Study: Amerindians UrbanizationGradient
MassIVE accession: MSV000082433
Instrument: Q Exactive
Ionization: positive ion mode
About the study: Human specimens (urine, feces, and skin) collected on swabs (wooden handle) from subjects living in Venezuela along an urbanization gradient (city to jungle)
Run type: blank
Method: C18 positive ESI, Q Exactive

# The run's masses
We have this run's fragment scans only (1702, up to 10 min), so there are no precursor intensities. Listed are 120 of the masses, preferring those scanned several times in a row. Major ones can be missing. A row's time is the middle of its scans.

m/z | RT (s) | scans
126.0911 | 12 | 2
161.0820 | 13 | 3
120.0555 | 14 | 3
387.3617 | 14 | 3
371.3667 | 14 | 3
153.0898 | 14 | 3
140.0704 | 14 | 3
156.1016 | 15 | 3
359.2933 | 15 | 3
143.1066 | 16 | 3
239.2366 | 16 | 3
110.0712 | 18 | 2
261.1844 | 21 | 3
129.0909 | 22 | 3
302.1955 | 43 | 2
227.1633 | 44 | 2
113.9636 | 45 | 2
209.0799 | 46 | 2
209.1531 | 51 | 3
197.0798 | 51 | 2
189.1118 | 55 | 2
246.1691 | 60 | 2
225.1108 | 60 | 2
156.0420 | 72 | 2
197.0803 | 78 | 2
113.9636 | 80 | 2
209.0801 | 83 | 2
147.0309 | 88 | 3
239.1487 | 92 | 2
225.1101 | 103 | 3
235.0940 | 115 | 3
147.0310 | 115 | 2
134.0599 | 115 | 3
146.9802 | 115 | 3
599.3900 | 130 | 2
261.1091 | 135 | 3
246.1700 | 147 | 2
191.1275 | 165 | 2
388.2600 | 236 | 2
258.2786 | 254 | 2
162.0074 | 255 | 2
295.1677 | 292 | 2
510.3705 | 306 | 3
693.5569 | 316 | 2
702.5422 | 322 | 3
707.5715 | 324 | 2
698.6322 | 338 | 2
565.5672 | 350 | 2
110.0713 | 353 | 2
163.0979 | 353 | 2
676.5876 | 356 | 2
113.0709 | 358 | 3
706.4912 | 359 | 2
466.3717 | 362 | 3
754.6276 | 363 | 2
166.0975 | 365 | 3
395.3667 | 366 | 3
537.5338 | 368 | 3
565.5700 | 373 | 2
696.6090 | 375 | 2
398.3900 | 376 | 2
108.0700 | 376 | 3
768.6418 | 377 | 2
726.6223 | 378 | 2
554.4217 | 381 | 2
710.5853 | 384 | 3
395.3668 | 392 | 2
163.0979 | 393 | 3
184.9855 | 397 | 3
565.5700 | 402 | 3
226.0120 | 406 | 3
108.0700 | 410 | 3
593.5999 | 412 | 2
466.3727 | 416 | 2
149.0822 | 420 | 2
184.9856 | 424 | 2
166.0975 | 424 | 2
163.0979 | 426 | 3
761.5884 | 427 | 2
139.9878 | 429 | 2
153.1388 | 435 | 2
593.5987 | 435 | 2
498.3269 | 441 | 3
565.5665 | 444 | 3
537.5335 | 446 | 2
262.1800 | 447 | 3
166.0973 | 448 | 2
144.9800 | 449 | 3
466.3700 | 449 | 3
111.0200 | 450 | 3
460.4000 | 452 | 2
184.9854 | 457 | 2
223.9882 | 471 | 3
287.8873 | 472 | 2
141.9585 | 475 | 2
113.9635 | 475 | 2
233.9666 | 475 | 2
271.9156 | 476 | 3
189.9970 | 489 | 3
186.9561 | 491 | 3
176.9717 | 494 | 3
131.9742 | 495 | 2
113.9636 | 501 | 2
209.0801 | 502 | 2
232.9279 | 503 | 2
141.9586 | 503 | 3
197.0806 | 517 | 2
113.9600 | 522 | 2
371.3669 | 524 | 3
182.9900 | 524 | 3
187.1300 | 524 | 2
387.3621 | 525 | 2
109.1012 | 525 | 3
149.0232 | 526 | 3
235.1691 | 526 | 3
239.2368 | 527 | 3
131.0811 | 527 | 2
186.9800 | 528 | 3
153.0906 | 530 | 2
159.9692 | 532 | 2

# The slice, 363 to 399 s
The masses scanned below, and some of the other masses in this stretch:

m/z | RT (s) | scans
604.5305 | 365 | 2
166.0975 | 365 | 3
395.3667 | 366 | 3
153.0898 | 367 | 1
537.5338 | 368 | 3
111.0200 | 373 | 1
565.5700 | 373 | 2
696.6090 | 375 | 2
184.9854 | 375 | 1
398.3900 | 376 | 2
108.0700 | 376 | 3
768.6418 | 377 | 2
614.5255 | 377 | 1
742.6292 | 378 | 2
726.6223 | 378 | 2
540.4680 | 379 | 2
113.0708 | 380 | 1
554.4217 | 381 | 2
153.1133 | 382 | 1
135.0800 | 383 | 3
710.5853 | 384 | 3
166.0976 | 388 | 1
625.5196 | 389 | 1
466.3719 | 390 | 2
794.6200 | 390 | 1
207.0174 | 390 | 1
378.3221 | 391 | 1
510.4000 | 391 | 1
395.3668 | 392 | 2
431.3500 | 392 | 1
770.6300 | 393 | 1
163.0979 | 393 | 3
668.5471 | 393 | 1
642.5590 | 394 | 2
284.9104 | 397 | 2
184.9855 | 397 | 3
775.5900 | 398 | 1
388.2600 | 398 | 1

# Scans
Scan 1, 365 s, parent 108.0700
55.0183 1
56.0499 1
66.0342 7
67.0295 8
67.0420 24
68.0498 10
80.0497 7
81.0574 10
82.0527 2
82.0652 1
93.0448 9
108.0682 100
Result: By mass alone: 93.0448 C5H5N2+, 80.0497 C5H6N+, 68.0498 C4H6N+, 67.0295 C3H3N2+, 66.0342 C4H4N+.

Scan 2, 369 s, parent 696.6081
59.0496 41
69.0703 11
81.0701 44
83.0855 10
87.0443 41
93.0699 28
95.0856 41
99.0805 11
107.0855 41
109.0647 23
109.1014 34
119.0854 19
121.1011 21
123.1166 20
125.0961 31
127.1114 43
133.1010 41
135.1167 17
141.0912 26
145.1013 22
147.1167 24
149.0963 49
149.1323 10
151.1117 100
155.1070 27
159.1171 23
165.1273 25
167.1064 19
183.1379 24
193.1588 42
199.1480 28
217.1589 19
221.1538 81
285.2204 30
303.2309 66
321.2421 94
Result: By mass alone: 159.1171 C12H15+, 155.1070 C9H15O2+, 149.1323 C11H17+, 149.0963 C10H13O+, 147.1167 C11H15+, 145.1013 C11H13+, 141.0912 C8H13O2+, 135.1167 C10H15+, 133.1010 C10H13+, 123.1166 C9H15+, 121.1011 C9H13+, 119.0854 C9H11+, 109.1014 C8H13+, 107.0855 C8H11+, 95.0856 C7H11+, 93.0699 C7H9+, 87.0443 C4H7O2+, 83.0855 C6H11+, 81.0701 C6H9+, 69.0703 C5H9+, 59.0496 C3H7O+.

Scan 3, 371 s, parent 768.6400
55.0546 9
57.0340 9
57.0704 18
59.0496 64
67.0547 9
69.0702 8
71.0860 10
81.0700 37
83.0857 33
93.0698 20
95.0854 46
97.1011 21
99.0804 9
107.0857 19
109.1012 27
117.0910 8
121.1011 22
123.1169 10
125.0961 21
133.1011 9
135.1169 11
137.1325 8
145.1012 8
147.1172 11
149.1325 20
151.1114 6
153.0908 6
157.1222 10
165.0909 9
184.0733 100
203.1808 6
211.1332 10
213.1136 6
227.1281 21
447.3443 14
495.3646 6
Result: By mass alone: 149.1325 C11H17+, 147.1172 C11H15+, 145.1012 C11H13+, 137.1325 C10H17+, 135.1169 C10H15+, 133.1011 C10H13+, 123.1169 C9H15+, 121.1011 C9H13+, 109.1012 C8H13+, 107.0857 C8H11+, 97.1011 C7H13+, 95.0854 C7H11+, 93.0698 C7H9+, 83.0857 C6H11+, 81.0700 C6H9+, 71.0860 C5H11+, 69.0702 C5H9+, 67.0547 C5H7+, 59.0496 C3H7O+, 57.0704 C4H9+, 57.0340 C3H5O+, 55.0546 C4H7+.

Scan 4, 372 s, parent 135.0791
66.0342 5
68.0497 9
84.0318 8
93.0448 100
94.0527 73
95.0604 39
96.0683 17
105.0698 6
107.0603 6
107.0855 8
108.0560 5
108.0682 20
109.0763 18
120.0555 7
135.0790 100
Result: Precursor loses HCN to 108.0682. By mass alone: 107.0855 C8H11+, 107.0603 C6H7N2+, 105.0698 C8H9+, 95.0604 C5H7N2+, 93.0448 C5H5N2+, 68.0497 C4H6N+.

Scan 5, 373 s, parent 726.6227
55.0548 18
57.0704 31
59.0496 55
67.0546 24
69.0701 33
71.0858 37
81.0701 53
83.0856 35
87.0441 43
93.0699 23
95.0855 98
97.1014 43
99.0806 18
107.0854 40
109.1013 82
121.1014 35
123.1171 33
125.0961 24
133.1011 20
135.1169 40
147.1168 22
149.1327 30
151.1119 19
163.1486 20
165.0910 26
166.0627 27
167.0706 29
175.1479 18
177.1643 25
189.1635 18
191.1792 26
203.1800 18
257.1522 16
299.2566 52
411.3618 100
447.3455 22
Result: Formula candidates: C43H84NO7+ 0.74. The first would be C43H83NO7 as [M+H]+. Under C43H84NO7+: peaks explained: 299.2566 C18H35O3+, 257.1522 C17H21O2+, 203.1800 C15H23+, 191.1792 C14H23+, 189.1635 C14H21+, 177.1643 C13H21+, 175.1479 C13H19+, 167.0706 C9H11O3+, 165.0910 C10H13O2+, 163.1486 C12H19+, 151.1119 C10H15O+, 149.1327 C11H17+, 147.1168 C11H15+, 135.1169 C10H15+, 133.1011 C10H13+, 125.0961 C8H13O+, 123.1171 C9H15+, 121.1014 C9H13+, 109.1013 C8H13+, 107.0854 C8H11+, 99.0806 C6H11O+, 97.1014 C7H13+, 95.0855 C7H11+, 93.0699 C7H9+, 87.0441 C4H7O2+, 83.0856 C6H11+, 81.0701 C6H9+, 71.0858 C5H11+, 69.0701 C5H9+, 67.0546 C5H7+, 59.0496 C3H7O+, 57.0704 C4H9+, 55.0548 C4H7+.

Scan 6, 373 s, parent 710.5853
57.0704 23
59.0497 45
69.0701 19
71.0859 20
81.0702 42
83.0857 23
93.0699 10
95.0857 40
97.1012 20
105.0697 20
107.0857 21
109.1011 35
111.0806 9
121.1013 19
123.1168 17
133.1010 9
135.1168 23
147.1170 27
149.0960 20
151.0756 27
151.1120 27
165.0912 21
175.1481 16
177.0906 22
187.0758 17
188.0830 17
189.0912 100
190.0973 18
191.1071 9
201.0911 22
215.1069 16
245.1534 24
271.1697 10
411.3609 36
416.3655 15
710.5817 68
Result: By mass alone: 151.1120 C10H15O+, 147.1170 C11H15+, 135.1168 C10H15+, 133.1010 C10H13+, 123.1168 C9H15+, 121.1013 C9H13+, 109.1011 C8H13+, 107.0857 C8H11+, 105.0697 C8H9+, 97.1012 C7H13+, 95.0857 C7H11+, 93.0699 C7H9+, 83.0857 C6H11+, 81.0702 C6H9+, 71.0859 C5H11+, 69.0701 C5H9+, 59.0497 C3H7O+, 57.0704 C4H9+. Formula candidates: C42H81NO5P+ 0.22; C49H76NO2+ 0.12.

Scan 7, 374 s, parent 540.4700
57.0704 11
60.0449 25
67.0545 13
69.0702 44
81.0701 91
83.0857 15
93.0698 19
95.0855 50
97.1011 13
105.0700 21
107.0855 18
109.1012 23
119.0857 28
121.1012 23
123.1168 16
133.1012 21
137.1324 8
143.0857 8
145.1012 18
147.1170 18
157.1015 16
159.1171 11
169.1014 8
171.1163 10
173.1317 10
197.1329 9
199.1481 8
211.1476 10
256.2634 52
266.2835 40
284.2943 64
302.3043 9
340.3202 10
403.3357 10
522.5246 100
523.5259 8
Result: By mass alone: 171.1163 C13H15+, 169.1014 C13H13+, 159.1171 C12H15+, 157.1015 C12H13+, 147.1170 C11H15+, 145.1012 C11H13+, 143.0857 C11H11+, 137.1324 C10H17+, 133.1012 C10H13+, 123.1168 C9H15+, 121.1012 C9H13+, 119.0857 C9H11+, 109.1012 C8H13+, 107.0855 C8H11+, 105.0700 C8H9+, 97.1011 C7H13+, 95.0855 C7H11+, 93.0698 C7H9+, 83.0857 C6H11+, 81.0701 C6H9+, 69.0702 C5H9+, 67.0545 C5H7+, 60.0449 C2H6NO+, 57.0704 C4H9+.

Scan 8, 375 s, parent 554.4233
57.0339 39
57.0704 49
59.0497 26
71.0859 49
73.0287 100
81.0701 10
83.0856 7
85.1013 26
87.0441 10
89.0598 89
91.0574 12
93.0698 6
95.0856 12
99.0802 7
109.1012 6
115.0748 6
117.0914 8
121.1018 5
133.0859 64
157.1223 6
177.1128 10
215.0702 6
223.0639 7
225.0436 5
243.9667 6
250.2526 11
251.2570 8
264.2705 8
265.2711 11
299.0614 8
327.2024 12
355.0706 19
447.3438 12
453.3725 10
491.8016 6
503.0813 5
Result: Best ion formula, uncertain: C28H60NO9+. A better scan would help confirm this. Confidence 0.66.
Ranked candidates for C28H56O9 [M+NH4]+: CCCCCCCCCCCCCC(=O)OCCOCCOCCOCCOCCOCCOCCO: 16%; something else: 84%
Peak formulas, by exact mass: 327.2024 C14H31O8+; 250.2526 C17H32N+; 177.1128 C8H17O4+; 157.1223 C9H17O2+; 133.0859 C6H13O3+; 121.1018 C9H13+; 117.0914 C6H13O2+; 115.0748 C6H11O2+; 109.1012 C8H13+; 99.0802 C6H11O+; 95.0856 C7H11+; 93.0698 C7H9+; 89.0598 C4H9O2+; 87.0441 C4H7O2+; 85.1013 C6H13+; 83.0856 C6H11+; 81.0701 C6H9+; 73.0287 C3H5O2+; 71.0859 C5H11+; 59.0497 C3H7O+; 57.0704 C4H9+; 57.0339 C3H5O+

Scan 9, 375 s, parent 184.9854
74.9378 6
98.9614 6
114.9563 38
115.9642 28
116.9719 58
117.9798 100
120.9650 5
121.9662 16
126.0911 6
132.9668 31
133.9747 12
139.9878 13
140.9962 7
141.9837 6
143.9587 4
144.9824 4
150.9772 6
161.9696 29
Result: Likely inorganic or metal-containing ion. Confidence 0.80.

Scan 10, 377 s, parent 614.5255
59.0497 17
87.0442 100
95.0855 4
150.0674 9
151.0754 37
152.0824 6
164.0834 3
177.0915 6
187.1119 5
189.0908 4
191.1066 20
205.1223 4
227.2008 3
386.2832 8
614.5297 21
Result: Best ion formula, uncertain: C38H73KNO2+. Another ion of the same compound would help confirm this. Confidence 0.58.
Peak formulas, by exact mass: 614.5297 precursor; 386.2832 C23H41KNO+; 151.0754 C9H11O2+; 150.0674 C7H13KN+; 87.0442 C4H7O2+; 59.0497 C3H7O+

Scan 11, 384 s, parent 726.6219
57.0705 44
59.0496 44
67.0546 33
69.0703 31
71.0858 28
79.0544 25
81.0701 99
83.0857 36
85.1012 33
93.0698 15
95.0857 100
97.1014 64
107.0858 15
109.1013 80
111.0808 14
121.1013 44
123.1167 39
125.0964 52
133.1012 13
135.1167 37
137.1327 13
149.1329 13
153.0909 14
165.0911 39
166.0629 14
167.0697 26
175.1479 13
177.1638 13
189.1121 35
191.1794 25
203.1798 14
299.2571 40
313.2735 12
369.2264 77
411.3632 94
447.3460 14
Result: Formula candidates: C43H84NO7+ 0.52. The first would be C43H83NO7 as [M+H]+. Under C43H84NO7+: assigned ions: 369.2264 C20H33O6+, 313.2735 C19H37O3+, 299.2571 C18H35O3+, 203.1798 C15H23+, 191.1794 C14H23+, 189.1121 C9H17O4+, 177.1638 C13H21+, 175.1479 C13H19+, 167.0697 C9H11O3+, 165.0911 C10H13O2+, 153.0909 C9H13O2+, 149.1329 C11H17+, 137.1327 C10H17+, 135.1167 C10H15+, 133.1012 C10H13+, 125.0964 C8H13O+, 123.1167 C9H15+, 121.1013 C9H13+, 111.0808 C7H11O+, 109.1013 C8H13+, 107.0858 C8H11+, 97.1014 C7H13+, 95.0857 C7H11+, 93.0698 C7H9+, 85.1012 C6H13+, 83.0857 C6H11+, 81.0701 C6H9+, 79.0544 C6H7+, 71.0858 C5H11+, 69.0703 C5H9+, 67.0546 C5H7+, 59.0496 C3H7O+, 57.0705 C4H9+.

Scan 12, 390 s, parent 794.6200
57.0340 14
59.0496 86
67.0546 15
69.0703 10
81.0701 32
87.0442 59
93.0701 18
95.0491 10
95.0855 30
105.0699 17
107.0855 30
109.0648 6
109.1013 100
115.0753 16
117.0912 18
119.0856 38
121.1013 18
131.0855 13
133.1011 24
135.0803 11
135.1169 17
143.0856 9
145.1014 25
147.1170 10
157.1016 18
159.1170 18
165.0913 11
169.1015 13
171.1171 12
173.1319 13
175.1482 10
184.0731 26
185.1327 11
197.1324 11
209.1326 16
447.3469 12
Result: By mass alone: 173.1319 C13H17+, 171.1171 C13H15+, 169.1015 C13H13+, 159.1170 C12H15+, 157.1016 C12H13+, 147.1170 C11H15+, 145.1014 C11H13+, 143.0856 C11H11+, 135.1169 C10H15+, 133.1011 C10H13+, 131.0855 C10H11+, 121.1013 C9H13+, 119.0856 C9H11+, 117.0912 C6H13O2+, 109.1013 C8H13+, 107.0855 C8H11+, 105.0699 C8H9+, 95.0855 C7H11+, 93.0701 C7H9+, 87.0442 C4H7O2+, 81.0701 C6H9+, 69.0703 C5H9+, 67.0546 C5H7+, 59.0496 C3H7O+, 57.0340 C3H5O+.

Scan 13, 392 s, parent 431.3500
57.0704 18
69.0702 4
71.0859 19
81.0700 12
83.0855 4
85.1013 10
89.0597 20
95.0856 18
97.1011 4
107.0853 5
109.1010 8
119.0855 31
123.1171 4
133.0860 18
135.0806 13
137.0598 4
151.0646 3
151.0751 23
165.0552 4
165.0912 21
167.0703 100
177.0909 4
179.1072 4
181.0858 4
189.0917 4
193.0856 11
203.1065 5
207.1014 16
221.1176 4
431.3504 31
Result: Best ion formula, uncertain: C28H47O3+. Confidence 0.73.
Ranked candidates for C28H46O3 [M+H]+: CC(=CCC1=C(O)C(C)=C(C)C(=O)C1=O)CCCC(C)CCCC(C)CCCC(C)C: 14%; CC1=C(C)C2=C(CCC(C)(CCCC(C)CCCC(C)CCCC(C)C)O2)C(=O)C1=O: 10%; COC1=C(CC=C(C)CCCC(C)CCCC(C)CCCC(C)C)C(=O)C(C)=CC1=O: 6%; something else: 70%
Peak formulas, by exact mass: 431.3504 precursor; 207.1014 C12H15O3+; 203.1065 C13H15O2+; 193.0856 C11H13O3+; 177.0909 C11H13O2+; 167.0703 C9H11O3+; 165.0912 C10H13O2+; 165.0552 C9H9O3+; 151.0751 C9H11O2+; 137.0598 C8H9O2+; 135.0806 C9H11O+; 119.0855 C9H11+; 109.1010 C8H13+; 107.0853 C8H11+; 95.0856 C7H11+; 85.1013 C6H13+; 81.0700 C6H9+; 71.0859 C5H11+; 57.0704 C4H9+

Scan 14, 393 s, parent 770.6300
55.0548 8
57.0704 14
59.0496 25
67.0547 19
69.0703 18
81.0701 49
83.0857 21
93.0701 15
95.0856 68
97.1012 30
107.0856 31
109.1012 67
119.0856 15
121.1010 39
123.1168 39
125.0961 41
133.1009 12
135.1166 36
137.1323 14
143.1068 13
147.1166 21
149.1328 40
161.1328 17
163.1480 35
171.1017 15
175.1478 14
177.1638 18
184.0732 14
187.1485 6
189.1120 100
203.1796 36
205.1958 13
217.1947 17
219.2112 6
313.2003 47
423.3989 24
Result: By mass alone: 163.1480 C12H19+, 161.1328 C12H17+, 149.1328 C11H17+, 147.1166 C11H15+, 137.1323 C10H17+, 135.1166 C10H15+, 133.1009 C10H13+, 123.1168 C9H15+, 121.1010 C9H13+, 119.0856 C9H11+, 109.1012 C8H13+, 107.0856 C8H11+, 97.1012 C7H13+, 95.0856 C7H11+, 93.0701 C7H9+, 83.0857 C6H11+, 81.0701 C6H9+, 69.0703 C5H9+, 67.0547 C5H7+, 59.0496 C3H7O+, 57.0704 C4H9+, 55.0548 C4H7+.

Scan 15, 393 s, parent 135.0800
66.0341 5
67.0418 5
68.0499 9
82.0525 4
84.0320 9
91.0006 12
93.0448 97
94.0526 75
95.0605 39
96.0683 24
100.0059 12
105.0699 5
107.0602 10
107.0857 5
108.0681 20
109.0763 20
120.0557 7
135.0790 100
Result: Precursor loses HCN to 108.0681. By mass alone: 107.0857 C8H11+, 107.0602 C6H7N2+, 105.0699 C8H9+, 95.0605 C5H7N2+, 93.0448 C5H5N2+, 68.0499 C4H6N+.

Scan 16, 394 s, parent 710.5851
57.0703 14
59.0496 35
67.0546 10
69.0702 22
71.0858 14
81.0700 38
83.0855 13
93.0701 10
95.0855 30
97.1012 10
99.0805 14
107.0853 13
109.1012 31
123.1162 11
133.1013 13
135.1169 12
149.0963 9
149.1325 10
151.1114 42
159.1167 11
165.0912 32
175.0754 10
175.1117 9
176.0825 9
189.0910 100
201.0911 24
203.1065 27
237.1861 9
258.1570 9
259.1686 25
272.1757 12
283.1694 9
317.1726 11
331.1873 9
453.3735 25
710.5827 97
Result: By mass alone: 159.1167 C12H15+, 149.1325 C11H17+, 135.1169 C10H15+, 133.1013 C10H13+, 123.1162 C9H15+, 109.1012 C8H13+, 107.0853 C8H11+, 97.1012 C7H13+, 95.0855 C7H11+, 93.0701 C7H9+, 83.0855 C6H11+, 81.0700 C6H9+, 71.0858 C5H11+, 69.0702 C5H9+, 67.0546 C5H7+, 59.0496 C3H7O+, 57.0703 C4H9+. Formula candidates: C42H81NO5P+ 0.25; C49H76NO2+ 0.12.

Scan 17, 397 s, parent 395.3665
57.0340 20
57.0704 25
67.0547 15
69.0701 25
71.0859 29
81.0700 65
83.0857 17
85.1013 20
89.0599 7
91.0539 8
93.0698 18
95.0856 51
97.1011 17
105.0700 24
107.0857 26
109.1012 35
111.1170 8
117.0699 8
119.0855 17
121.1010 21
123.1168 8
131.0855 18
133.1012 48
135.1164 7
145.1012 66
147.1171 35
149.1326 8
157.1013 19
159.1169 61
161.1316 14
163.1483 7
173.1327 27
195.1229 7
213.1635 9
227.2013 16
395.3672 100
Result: C29H47+; most likely C29H50O2 as [M+H-2H2O]+. No structure assigned. Confidence 0.86. Likely class: Steroids and steroid derivatives.
Peak formulas, by exact mass: 395.3672 precursor; 213.1635 C16H21+ (loss of C13H26); 173.1327 C13H17+; 163.1483 C12H19+; 161.1316 C12H17+; 159.1169 C12H15+; 157.1013 C12H13+; 149.1326 C11H17+; 147.1171 C11H15+; 145.1012 C11H13+; 135.1164 C10H15+; 133.1012 C10H13+; 131.0855 C10H11+; 123.1168 C9H15+; 121.1010 C9H13+; 119.0855 C9H11+; 117.0699 C9H9+; 111.1170 C8H15+; 109.1012 C8H13+; 107.0857 C8H11+; 105.0700 C8H9+; 97.1011 C7H13+; 95.0856 C7H11+; 93.0698 C7H9+; 91.0539 C7H7+; 85.1013 C6H13+; 83.0857 C6H11+; 81.0700 C6H9+; 71.0859 C5H11+; 69.0701 C5H9+; 67.0547 C5H7+; 57.0704 C4H9+

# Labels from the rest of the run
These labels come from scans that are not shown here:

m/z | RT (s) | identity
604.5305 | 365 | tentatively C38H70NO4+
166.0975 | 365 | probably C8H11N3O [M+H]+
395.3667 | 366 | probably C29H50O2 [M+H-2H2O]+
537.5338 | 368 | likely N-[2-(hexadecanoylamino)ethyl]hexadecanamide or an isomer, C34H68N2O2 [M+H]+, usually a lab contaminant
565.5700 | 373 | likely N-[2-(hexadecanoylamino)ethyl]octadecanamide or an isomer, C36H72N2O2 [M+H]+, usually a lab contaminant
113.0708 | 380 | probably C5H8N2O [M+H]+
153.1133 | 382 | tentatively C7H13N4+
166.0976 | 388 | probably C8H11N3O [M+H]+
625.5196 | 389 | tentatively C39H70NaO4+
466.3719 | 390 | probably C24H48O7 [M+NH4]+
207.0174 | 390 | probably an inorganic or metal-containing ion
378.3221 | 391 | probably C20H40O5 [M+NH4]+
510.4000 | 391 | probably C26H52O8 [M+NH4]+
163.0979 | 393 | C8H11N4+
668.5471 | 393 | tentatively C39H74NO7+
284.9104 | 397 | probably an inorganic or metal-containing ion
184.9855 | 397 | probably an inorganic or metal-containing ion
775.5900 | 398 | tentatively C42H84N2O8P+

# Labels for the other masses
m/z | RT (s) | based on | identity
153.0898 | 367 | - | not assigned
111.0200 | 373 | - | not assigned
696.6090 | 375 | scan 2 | not assigned
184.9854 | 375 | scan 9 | probably an inorganic or metal-containing ion
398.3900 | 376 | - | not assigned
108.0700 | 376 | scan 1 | not assigned
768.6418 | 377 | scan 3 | not assigned
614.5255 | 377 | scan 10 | tentatively C38H73KNO2+
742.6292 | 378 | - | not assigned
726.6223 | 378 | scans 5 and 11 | not assigned
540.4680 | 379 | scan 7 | not assigned
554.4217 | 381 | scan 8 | tentatively C28H60NO9+
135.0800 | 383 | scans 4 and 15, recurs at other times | not assigned (perhaps background, or a peak's tail)
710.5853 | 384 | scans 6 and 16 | not assigned
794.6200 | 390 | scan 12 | not assigned
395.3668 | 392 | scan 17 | probably C29H50O2 [M+H-2H2O]+
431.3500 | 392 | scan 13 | tentatively C28H47O3+
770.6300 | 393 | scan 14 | not assigned
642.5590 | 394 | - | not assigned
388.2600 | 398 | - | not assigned